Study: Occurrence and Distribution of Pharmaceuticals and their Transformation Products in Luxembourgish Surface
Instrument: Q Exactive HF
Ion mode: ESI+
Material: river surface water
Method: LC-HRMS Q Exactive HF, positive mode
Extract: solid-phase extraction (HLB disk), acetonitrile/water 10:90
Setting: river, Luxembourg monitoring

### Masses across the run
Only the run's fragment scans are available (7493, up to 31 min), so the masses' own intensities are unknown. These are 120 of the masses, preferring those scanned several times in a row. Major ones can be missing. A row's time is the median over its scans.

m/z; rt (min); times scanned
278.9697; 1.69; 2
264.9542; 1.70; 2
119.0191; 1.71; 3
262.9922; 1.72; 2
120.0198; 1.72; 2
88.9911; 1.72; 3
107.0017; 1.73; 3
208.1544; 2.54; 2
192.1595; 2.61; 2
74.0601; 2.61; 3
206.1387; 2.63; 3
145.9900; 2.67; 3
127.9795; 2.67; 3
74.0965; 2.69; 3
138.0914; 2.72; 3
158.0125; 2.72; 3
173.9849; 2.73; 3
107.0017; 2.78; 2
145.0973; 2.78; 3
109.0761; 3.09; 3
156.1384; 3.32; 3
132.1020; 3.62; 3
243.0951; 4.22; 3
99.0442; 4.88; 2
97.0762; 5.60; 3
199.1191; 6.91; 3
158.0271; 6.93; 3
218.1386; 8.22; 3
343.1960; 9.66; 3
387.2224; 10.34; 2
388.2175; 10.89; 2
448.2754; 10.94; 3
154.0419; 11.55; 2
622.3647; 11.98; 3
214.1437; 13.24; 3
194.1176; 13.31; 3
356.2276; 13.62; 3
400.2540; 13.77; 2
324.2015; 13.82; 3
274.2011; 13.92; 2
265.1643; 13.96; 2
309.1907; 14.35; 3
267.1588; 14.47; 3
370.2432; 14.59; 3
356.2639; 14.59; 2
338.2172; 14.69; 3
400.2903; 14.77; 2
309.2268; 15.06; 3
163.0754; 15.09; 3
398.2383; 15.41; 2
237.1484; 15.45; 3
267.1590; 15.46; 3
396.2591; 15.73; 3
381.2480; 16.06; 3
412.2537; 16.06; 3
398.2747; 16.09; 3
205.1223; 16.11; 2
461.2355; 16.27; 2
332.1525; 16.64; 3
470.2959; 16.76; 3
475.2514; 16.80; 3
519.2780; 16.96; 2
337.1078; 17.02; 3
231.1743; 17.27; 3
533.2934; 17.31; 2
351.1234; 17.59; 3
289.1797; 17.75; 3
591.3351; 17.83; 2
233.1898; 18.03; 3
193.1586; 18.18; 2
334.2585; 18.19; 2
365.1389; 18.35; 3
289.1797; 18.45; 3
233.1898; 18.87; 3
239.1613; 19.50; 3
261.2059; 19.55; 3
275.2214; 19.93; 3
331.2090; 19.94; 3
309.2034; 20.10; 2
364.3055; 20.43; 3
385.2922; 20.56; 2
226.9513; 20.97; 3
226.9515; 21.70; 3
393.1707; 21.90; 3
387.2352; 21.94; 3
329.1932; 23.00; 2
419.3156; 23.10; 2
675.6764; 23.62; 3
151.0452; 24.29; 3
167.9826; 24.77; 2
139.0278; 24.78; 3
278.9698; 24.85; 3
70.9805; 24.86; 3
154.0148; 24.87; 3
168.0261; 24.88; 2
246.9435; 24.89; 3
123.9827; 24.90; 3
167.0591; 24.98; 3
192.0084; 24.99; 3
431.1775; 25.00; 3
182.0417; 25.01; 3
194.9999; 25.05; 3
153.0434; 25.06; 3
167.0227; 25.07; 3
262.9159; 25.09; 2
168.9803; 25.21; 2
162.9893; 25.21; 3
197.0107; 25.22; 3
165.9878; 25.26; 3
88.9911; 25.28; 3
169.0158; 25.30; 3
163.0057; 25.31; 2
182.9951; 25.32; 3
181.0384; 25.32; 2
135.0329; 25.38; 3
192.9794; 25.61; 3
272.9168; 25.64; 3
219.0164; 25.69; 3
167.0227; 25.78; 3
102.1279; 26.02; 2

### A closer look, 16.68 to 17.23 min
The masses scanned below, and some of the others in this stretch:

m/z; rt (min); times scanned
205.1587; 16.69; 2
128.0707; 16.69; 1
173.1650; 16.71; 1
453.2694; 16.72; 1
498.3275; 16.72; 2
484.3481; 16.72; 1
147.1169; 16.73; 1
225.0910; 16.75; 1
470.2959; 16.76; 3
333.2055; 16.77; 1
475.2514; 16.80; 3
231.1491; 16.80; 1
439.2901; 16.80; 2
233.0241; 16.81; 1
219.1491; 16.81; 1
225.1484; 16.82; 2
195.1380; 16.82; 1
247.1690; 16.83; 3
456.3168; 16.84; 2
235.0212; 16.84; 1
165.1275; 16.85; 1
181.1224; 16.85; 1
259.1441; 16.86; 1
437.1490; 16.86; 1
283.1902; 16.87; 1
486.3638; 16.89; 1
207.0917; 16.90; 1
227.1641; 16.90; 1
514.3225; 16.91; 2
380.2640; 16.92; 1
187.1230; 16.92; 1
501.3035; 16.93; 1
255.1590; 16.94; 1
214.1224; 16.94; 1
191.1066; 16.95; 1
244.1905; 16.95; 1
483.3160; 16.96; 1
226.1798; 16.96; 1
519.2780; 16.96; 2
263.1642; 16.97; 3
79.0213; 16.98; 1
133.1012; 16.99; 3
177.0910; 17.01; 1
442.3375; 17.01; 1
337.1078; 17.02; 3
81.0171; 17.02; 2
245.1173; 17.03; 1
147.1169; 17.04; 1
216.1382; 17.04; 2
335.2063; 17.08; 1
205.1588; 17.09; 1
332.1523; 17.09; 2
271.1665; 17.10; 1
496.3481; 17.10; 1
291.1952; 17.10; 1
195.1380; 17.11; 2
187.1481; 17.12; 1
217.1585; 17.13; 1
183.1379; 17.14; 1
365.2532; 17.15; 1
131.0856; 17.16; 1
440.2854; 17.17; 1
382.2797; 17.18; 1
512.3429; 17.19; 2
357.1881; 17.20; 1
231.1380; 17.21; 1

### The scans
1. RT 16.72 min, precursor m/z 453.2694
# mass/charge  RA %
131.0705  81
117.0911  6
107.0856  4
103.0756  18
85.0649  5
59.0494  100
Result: Tentative composition C21H41O10+. Estimated probability 0.56.
Fragment ions:
  131.0705 = C6H11O3+
  117.0911 = C6H13O2+
  107.0856 = C8H11+
  103.0756 = C5H11O2+
  85.0649 = C5H9O+
  59.0494 = C3H7O+

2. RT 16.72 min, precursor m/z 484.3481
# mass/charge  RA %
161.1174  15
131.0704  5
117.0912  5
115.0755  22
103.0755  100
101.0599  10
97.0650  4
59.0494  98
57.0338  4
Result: Tentative composition C23H50NO9+. Estimated probability 0.57.
Fragment ions:
  161.1174 = C8H17O3+
  131.0704 = C6H11O3+
  117.0912 = C6H13O2+
  115.0755 = C6H11O2+
  103.0755 = C5H11O2+
  101.0599 = C5H9O2+
  97.0650 = C6H9O+
  59.0494 = C3H7O+
  57.0338 = C3H5O+

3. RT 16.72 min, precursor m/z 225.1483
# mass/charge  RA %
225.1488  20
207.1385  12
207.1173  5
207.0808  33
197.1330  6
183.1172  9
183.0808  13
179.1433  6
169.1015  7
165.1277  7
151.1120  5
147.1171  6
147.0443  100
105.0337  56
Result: Likely formula C13H20O3 ([M+H]+, ion C13H21O3+).

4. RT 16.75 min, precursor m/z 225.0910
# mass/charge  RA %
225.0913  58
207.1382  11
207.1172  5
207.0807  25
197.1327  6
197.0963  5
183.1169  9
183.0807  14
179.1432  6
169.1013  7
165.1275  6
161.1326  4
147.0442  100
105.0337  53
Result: Tentatively 4-Hydroxychalcone, O=C(C=Cc1ccc(O)cc1)c1ccccc1 or a related isomer (C15H12O2, [M+H]+). Estimated probability 0.62.
Structure candidates for C15H12O2 [M+H]+, most likely first:
  4-Hydroxychalcone, O=C(C=Cc1ccc(O)cc1)c1ccccc1 (0.22)
  6-(3-oxo-3-phenylprop-1-enyl)cyclohexa-2,4-dien-1-one, O=C(C=CC1C=CC=CC1=O)c1ccccc1 (0.05)
  not listed (0.73)
Fragment ions:
  225.0913 = C15H13O2+ (precursor)
  207.0807 = C15H11O+ (H2O lost)
  197.0963 = C14H13O+ (CO lost)
  183.0807 = C13H11O+ (C2H2O lost)
  169.1013 = C13H13+ (C2O2 lost)
  147.0442 = C9H7O2+ (C6H6 lost)
  105.0337 = C7H5O+ (C8H8O lost)

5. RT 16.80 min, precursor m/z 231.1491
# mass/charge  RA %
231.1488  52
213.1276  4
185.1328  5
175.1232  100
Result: Likely formula C14H18N2O ([M+H]+, ion C14H19N2O+). Estimated probability 0.80.
Fragment ions:
  231.1488 = C14H19N2O+ (precursor)
  175.1232 = C11H15N2+ (C3H4O lost)

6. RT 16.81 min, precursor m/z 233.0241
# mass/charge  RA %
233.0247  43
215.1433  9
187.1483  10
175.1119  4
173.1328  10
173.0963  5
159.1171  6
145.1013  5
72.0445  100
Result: [M+H]+ of C9H10Cl2N2O; best candidate, uncertain: Diuron, CN(C)C(=O)Nc1ccc(Cl)c(Cl)c1. Estimated probability 0.65.
Structure candidates for C9H10Cl2N2O [M+H]+, most likely first:
  Diuron, CN(C)C(=O)Nc1ccc(Cl)c(Cl)c1 (0.65)
  not listed (0.35)
Fragment ions:
  233.0247 = C9H11Cl2N2O+ (precursor)
  72.0445 = C3H6NO+ (C6H5Cl2N lost)

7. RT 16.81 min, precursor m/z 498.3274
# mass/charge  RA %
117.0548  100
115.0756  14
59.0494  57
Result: Tentative composition C23H48NO10+. Estimated probability 0.66.
Fragment ions:
  117.0548 = C5H9O3+
  115.0756 = C6H11O2+
  59.0494 = C3H7O+

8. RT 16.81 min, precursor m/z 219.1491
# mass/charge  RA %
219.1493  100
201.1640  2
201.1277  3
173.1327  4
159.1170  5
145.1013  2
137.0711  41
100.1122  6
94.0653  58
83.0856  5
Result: [M+H]+ of C13H18N2O, probably 1-cyclohexyl-3-phenylurea, O=C(Nc1ccccc1)NC1CCCCC1. Estimated probability 0.77.
Structure candidates for C13H18N2O [M+H]+, most likely first:
  1-cyclohexyl-3-phenylurea, O=C(Nc1ccccc1)NC1CCCCC1 (0.77)
  not listed (0.23)
Fragment ions:
  219.1493 = C13H19N2O+ (precursor)
  159.1170 = C12H15+ (CH4N2O lost)
  145.1013 = C11H13+ (C2H6N2O lost)
  137.0711 = C7H9N2O+ (C6H10 lost)
  100.1122 = C6H14N+ (C7H5NO lost)
  94.0653 = C6H8N+ (C7H11NO lost)
  83.0856 = C6H11+ (C7H8N2O lost)

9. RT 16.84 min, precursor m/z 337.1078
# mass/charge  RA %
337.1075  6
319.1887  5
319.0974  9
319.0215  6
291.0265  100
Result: Tentative composition C15H22NaO5S+. This ion alone may not settle the call. Much of the strong signal is not assigned to this ion.

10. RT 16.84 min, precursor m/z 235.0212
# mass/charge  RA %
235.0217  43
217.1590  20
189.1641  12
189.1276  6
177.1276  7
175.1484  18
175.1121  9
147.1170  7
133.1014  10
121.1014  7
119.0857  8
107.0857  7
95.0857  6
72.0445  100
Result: Tentatively Diuron, CN(C)C(=O)Nc1ccc(Cl)c(Cl)c1 or a related isomer (C9H10Cl2N2O, [M+H]+). The selected precursor is its M+2 isotope peak. Estimated probability 0.60.

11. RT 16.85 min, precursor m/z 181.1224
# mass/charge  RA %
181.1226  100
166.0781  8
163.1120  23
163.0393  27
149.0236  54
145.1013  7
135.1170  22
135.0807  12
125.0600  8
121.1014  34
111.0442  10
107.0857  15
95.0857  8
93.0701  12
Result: Ion formula C11H17O2+; adduct and structure open. Estimated probability 0.99.
Fragment ions:
  181.1226 = C11H17O2+ (precursor)
  163.1120 = C11H15O+ (H2O lost)
  145.1013 = C11H13+ (2 H2O lost)
  135.1170 = C10H15+ (CH2O2 lost)
  135.0807 = C9H11O+ (C2H6O lost)
  125.0600 = C7H9O2+ (C4H8 lost)
  121.1014 = C9H13+ (C2H4O2 lost)
  111.0442 = C6H7O2+ (C5H10 lost)
  107.0857 = C8H11+ (C3H6O2 lost)
  95.0857 = C7H11+ (C4H6O2 lost)
  93.0701 = C7H9+ (C4H8O2 lost)

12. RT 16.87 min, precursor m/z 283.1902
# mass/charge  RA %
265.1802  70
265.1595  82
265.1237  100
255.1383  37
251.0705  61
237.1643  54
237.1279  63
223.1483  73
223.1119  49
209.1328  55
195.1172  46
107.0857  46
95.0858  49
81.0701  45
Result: Tentative composition C16H27O4+. Estimated probability 0.61.
Fragment ions:
  265.1802 = C16H25O3+ (H2O lost)
  195.1172 = C15H15+
  107.0857 = C8H11+ (C8H16O4 lost)
  95.0858 = C7H11+ (C9H16O4 lost)
  81.0701 = C6H9+

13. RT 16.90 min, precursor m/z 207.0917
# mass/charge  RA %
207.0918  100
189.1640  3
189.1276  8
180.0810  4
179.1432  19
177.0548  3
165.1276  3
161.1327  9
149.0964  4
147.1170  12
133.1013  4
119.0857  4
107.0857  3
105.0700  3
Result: Tentative composition C14H11N2+. The call may need more than this one scan.

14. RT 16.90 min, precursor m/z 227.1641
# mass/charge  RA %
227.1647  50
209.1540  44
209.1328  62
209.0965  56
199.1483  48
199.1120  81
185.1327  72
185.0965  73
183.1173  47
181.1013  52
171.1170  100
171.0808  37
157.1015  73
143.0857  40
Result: Likely formula C13H22O3 ([M+H]+, ion C13H23O3+).

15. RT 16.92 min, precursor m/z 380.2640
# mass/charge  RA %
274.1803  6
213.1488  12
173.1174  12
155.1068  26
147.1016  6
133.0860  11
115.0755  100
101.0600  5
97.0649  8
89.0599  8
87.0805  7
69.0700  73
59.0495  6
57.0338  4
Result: Likely formula C18H34O7 ([M+NH4]+, ion C18H38NO7+). Estimated probability 0.80.
Fragment ions:
  173.1174 = C9H17O3+
  155.1068 = C9H15O2+
  147.1016 = C7H15O3+
  133.0860 = C6H13O3+
  115.0755 = C6H11O2+
  101.0600 = C5H9O2+
  97.0649 = C6H9O+
  89.0599 = C4H9O2+
  87.0805 = C5H11O+
  69.0700 = C5H9+
  59.0495 = C3H7O+
  57.0338 = C3H5O+

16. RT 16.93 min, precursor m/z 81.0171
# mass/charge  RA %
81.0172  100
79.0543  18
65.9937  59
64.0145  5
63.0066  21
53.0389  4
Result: Precursor loses H2O to 63.0066.

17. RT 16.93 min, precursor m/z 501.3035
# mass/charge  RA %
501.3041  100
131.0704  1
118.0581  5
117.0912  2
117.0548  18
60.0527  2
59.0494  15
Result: Ranked ion formulas (unconfirmed): C24H46NaO9+ 0.15; C30H45O4S+ 0.08. Small ions: 131.0704 C6H11O3+, 117.0912 C6H13O2+, 117.0548 C5H9O3+, 59.0494 C3H7O+.

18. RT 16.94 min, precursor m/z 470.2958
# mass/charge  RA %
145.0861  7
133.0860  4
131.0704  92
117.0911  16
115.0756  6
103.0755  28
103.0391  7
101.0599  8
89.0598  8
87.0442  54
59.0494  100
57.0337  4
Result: Likely formula C21H40O10 ([M+NH4]+, ion C21H44NO10+). Estimated probability 0.79.
Fragment ions:
  145.0861 = C7H13O3+
  133.0860 = C6H13O3+
  131.0704 = C6H11O3+
  117.0911 = C6H13O2+
  115.0756 = C6H11O2+
  103.0755 = C5H11O2+
  103.0391 = C4H7O3+
  101.0599 = C5H9O2+
  89.0598 = C4H9O2+
  87.0442 = C4H7O2+
  59.0494 = C3H7O+
  57.0337 = C3H5O+

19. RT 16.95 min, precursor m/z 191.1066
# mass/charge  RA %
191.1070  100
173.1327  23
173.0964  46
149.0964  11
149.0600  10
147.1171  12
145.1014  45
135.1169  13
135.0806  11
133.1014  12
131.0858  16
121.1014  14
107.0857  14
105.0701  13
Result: Likely formula C12H14O2 ([M+H]+, ion C12H15O2+). Estimated probability 0.75.
Structure candidates for C12H14O2 [M+H]+, most likely first:
  Ligustilide, CCCC=C1OC(=O)C2=C1CCC=C2 (0.36)
  not listed (0.64)
Fragment ions:
  191.1070 = C12H15O2+ (precursor)
  173.0964 = C12H13O+ (H2O lost)
  149.0964 = C10H13O+ (C2H2O lost)
  149.0600 = C9H9O2+ (C3H6 lost)
  147.1171 = C11H15+ (CO2 lost)
  145.1014 = C11H13+ (CH2O2 lost)
  135.1169 = C10H15+ (C2O2 lost)
  135.0806 = C9H11O+ (C3H4O lost)
  133.1014 = C10H13+ (C2H2O2 lost)
  131.0858 = C10H11+ (C2H4O2 lost)
  121.1014 = C9H13+ (C3H2O2 lost)
  107.0857 = C8H11+ (C4H4O2 lost)
  105.0701 = C8H9+ (C4H6O2 lost)

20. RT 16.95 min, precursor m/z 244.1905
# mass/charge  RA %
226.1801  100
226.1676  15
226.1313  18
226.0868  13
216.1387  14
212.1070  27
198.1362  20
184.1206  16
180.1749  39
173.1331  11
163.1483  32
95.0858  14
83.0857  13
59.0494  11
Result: Likely formula C13H25NO3 ([M+H]+, ion C13H26NO3+). Estimated probability 0.83.
Fragment ions:
  226.1801 = C13H24NO2+ (H2O lost)
  180.1749 = C12H22N+ (CH2O2 + H2O lost)
  173.1331 = C13H17+
  163.1483 = C12H19+
  95.0858 = C7H11+ (C6H15NO3 lost)
  83.0857 = C6H11+ (C7H15NO3 lost)
  59.0494 = C3H7O+ (C10H19NO2 lost)

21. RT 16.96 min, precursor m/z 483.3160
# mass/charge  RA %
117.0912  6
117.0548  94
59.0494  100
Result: Tentative composition C23H47O10+. Estimated probability 0.57.
Structure candidates for C23H46O10 [M+H]+, most likely first:
  CC(CO)OCC(C)OCC(C)OCC(C)OCC(C)OCC(C)OCC(C)OCC(=O)O (in silico) (0.09)
  CC(O)COC(C)COC(C)COC(C)COC(C)COC(C)COC(C)COCC(=O)O (in silico) (0.03)
  not listed (0.88)
Fragment ions:
  117.0912 = C6H13O2+
  117.0548 = C5H9O3+
  59.0494 = C3H7O+

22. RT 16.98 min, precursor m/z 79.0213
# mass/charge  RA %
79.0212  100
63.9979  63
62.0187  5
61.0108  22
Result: C2H6OS, seen as [M+H]+; assigned to Dimethyl sulfoxide, C[S+](C)[O-]. Estimated probability 0.90.
Structure candidates for C2H6OS [M+H]+, most likely first:
  Dimethyl sulfoxide, C[S+](C)[O-] (0.90)
  not listed (0.10)
Fragment ions:
  79.0212 = C2H7OS+ (precursor)
  61.0108 = C2H5S+ (H2O lost)

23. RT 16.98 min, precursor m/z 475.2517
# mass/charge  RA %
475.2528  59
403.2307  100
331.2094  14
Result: Appears at about the same time as scan 18, and the two masses fit one molecule, C21H40O10, as [M+NH4]+ there and [M+Na]+ here. That would make the ion C21H40NaO10+.
Fragment ions:
  475.2528 = C21H40NaO10+ (precursor)
  403.2307 = C18H36NaO8+ (C3H4O2 lost)
  331.2094 = C15H32NaO6+ (C6H8O4 lost)

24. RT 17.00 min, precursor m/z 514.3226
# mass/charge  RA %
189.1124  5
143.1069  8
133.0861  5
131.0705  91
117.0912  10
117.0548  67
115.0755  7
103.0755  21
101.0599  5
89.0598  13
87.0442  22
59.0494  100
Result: Likely formula C23H44O11 ([M+NH4]+, ion C23H48NO11+). Estimated probability 0.89.
Fragment ions:
  189.1124 = C9H17O4+
  143.1069 = C8H15O2+
  133.0861 = C6H13O3+
  131.0705 = C6H11O3+
  117.0912 = C6H13O2+
  117.0548 = C5H9O3+
  115.0755 = C6H11O2+
  103.0755 = C5H11O2+
  101.0599 = C5H9O2+
  89.0598 = C4H9O2+
  87.0442 = C4H7O2+
  59.0494 = C3H7O+

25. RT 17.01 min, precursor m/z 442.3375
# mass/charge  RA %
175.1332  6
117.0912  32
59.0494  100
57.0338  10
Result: [M+NH4]+ of C21H44O8, probably PPG (7), CC(O)COC(C)COC(C)COC(C)COC(C)COC(C)COC(C)CO. Estimated probability 0.86. Class: Organooxygen compounds.
Structure candidates for C21H44O8 [M+NH4]+, most likely first:
  PPG (7), CC(O)COC(C)COC(C)COC(C)COC(C)COC(C)COC(C)CO (0.86)
  CC(O)COCC(C)OCC(C)OCC(C)OCC(C)OCC(C)OCC(C)O (0.03)
  not listed (0.11)
Fragment ions:
  175.1332 = C9H19O3+
  117.0912 = C6H13O2+
  59.0494 = C3H7O+
  57.0338 = C3H5O+

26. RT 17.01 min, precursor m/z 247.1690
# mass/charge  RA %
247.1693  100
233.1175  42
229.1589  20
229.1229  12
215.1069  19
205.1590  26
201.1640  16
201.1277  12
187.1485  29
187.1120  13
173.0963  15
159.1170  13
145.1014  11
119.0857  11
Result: Ion formula C16H23O2+; adduct and structure open. Estimated probability 0.99.
Fragment ions:
  247.1693 = C16H23O2+ (precursor)
  229.1589 = C16H21O+ (H2O lost)
  205.1590 = C14H21O+ (C2H2O lost)
  201.1640 = C15H21+ (CH2O2 lost)
  201.1277 = C14H17O+ (C2H6O lost)
  187.1485 = C14H19+ (C2H4O2 lost)
  187.1120 = C13H15O+ (C3H8O lost)
  173.0963 = C12H13O+ (C4H10O lost)
  159.1170 = C12H15+ (C4H8O2 lost)
  145.1014 = C11H13+ (C5H10O2 lost)
  119.0857 = C9H11+ (C7H12O2 lost)

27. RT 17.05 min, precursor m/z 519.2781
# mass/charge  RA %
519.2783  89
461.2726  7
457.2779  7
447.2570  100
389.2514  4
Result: Comes out with scan 24, and together they fit one molecule, C23H44O11, as [M+NH4]+ there and [M+Na]+ here. That would make the ion C23H44NaO11+.
Fragment ions:
  519.2783 = C23H44NaO11+ (precursor)
  461.2726 = C21H42NaO9+ (C2H2O2 lost)
  457.2779 = C22H42NaO8+ (CH2O3 lost)
  447.2570 = C20H40NaO9+ (C3H4O2 lost)
  389.2514 = C18H38NaO7+ (C5H6O4 lost)

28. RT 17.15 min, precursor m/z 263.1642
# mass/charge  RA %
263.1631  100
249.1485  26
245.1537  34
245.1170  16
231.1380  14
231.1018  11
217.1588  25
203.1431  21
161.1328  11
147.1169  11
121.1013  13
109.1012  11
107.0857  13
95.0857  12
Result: Ion formula C16H23O3+; adduct and structure open. Estimated probability 1.00.
Fragment ions:
  263.1631 = C16H23O3+ (precursor)
  249.1485 = C15H21O3+ (CH2 lost)
  245.1537 = C16H21O2+ (H2O lost)
  231.1380 = C15H19O2+ (CH4O lost)
  217.1588 = C15H21O+ (CH2O2 lost)
  203.1431 = C14H19O+ (C2H4O2 lost)
  161.1328 = C12H17+ (C4H6O3 lost)
  147.1169 = C11H15+ (C5H8O3 lost)
  121.1013 = C9H13+ (C7H10O3 lost)
  109.1012 = C8H13+ (C8H10O3 lost)
  107.0857 = C8H11+ (C8H12O3 lost)
  95.0857 = C7H11+ (C9H12O3 lost)

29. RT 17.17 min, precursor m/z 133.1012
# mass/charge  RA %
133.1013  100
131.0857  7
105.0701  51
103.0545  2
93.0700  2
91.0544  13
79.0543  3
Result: Ion formula C10H13+; adduct and structure open. Estimated probability 1.00.
Fragment ions:
  133.1013 = C10H13+ (precursor)
  105.0701 = C8H9+ (C2H4 lost)
  103.0545 = C8H7+ (C2H6 lost)
  93.0700 = C7H9+ (C3H4 lost)
  91.0544 = C7H7+ (C3H6 lost)
  79.0543 = C6H7+ (C4H6 lost)

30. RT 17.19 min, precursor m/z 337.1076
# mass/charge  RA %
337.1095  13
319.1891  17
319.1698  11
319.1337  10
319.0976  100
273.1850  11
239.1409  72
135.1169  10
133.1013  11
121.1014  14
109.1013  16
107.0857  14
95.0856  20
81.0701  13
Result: Tentative composition C15H22NaO5S+. This ion alone may not settle the call. Estimated probability 0.80.
Fragment ions:
  337.1095 = C15H22NaO5S+ (precursor)
  319.0976 = C15H20NaO4S+ (H2O lost)
  239.1409 = C15H20NaO+ (H2O4S lost)
  135.1169 = C10H15+
  133.1013 = C10H13+
  121.1014 = C9H13+
  109.1013 = C8H13+
  107.0857 = C8H11+
  95.0856 = C7H11+
  81.0701 = C6H9+

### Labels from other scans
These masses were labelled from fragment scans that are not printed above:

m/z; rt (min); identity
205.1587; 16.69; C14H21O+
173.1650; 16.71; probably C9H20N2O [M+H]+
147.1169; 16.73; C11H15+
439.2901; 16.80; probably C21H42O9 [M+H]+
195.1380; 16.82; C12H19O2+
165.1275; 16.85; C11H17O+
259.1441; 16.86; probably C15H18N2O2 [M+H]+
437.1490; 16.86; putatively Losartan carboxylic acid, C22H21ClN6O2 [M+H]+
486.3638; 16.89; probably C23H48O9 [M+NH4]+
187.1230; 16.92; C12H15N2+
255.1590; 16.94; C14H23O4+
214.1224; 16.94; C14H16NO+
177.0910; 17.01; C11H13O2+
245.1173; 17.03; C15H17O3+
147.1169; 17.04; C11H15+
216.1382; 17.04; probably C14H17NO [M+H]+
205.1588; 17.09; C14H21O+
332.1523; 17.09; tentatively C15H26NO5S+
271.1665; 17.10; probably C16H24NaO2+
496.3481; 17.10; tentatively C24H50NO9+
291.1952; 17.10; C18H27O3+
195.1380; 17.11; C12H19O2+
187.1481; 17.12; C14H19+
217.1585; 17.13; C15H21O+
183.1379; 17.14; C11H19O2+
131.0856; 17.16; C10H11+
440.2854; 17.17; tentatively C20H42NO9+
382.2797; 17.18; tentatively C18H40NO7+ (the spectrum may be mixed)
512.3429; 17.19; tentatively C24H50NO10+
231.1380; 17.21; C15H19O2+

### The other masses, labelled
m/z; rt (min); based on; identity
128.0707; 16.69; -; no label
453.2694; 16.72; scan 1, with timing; probably [M+H]+ of the molecule that gives 470.2959 (C21H40O10)
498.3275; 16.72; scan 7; tentatively C23H48NO10+
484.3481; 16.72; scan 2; tentatively C23H50NO9+
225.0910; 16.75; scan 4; tentatively 4-Hydroxychalcone or an isomer, C15H12O2 [M+H]+
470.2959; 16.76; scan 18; probably C21H40O10 [M+NH4]+
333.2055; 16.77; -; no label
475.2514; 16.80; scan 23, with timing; probably [M+Na]+ of the molecule that gives 470.2959 (C21H40O10)
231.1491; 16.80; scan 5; probably C14H18N2O [M+H]+
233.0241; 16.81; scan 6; tentatively Diuron, C9H10Cl2N2O [M+H]+
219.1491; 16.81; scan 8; likely 1-cyclohexyl-3-phenylurea, C13H18N2O [M+H]+
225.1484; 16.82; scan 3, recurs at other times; probably C13H20O3 [M+H]+ (perhaps background, or a peak's tail)
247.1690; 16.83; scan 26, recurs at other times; C16H23O2+ (perhaps background, or a peak's tail)
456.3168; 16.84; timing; probably [M+NH4]+ of the molecule that gives 439.2901 (C21H42O9)
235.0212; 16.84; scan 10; perhaps an isotope peak of C9H11Cl2N2O+
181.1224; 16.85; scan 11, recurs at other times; C11H17O2+ (perhaps background, or a peak's tail)
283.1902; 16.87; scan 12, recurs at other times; tentatively C16H27O4+ (perhaps background, or a peak's tail)
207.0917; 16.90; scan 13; tentatively C14H11N2+
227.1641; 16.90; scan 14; probably C13H22O3 [M+H]+
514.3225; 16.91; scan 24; probably C23H44O11 [M+NH4]+
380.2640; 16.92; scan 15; probably C18H34O7 [M+NH4]+
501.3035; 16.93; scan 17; no label
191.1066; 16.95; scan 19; probably C12H14O2 [M+H]+
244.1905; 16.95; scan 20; probably C13H25NO3 [M+H]+
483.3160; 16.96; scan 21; tentatively C23H47O10+
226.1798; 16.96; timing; probably [M+H-H2O]+ of the molecule that gives 244.1905 (C13H25NO3)
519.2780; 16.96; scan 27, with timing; probably [M+Na]+ of the molecule that gives 514.3225 (C23H44O11)
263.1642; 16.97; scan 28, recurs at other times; C16H23O3+ (perhaps background, or a peak's tail)
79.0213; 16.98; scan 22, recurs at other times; Dimethyl sulfoxide, C2H6OS [M+H]+, usually a lab contaminant (perhaps background, or a peak's tail)
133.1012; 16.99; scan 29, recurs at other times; C10H13+ (perhaps background, or a peak's tail)
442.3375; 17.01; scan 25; likely PPG (7), C21H44O8 [M+NH4]+, usually a lab contaminant
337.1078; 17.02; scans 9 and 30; tentatively C15H22NaO5S+ (the spectrum may be mixed)
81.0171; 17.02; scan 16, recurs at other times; no label (perhaps background, or a peak's tail)
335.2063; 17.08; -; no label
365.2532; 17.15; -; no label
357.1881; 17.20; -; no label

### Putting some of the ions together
- At 16.76 min, 3 masses probably come from one molecule, C21H40O10: 470.2959 [M+NH4]+, 453.2694 [M+H]+ and 475.2514 [M+Na]+.
- At 16.80 min, 2 masses probably come from one molecule, C21H42O9: 439.2901 [M+H]+ and 456.3168 [M+NH4]+.
- At 16.91 min, 2 masses probably come from one molecule, C23H44O11: 514.3225 [M+NH4]+ and 519.2780 [M+Na]+.
- At 16.95 min, 2 masses probably come from one molecule, C13H25NO3: 244.1905 [M+H]+ and 226.1798 [M+H-H2O]+.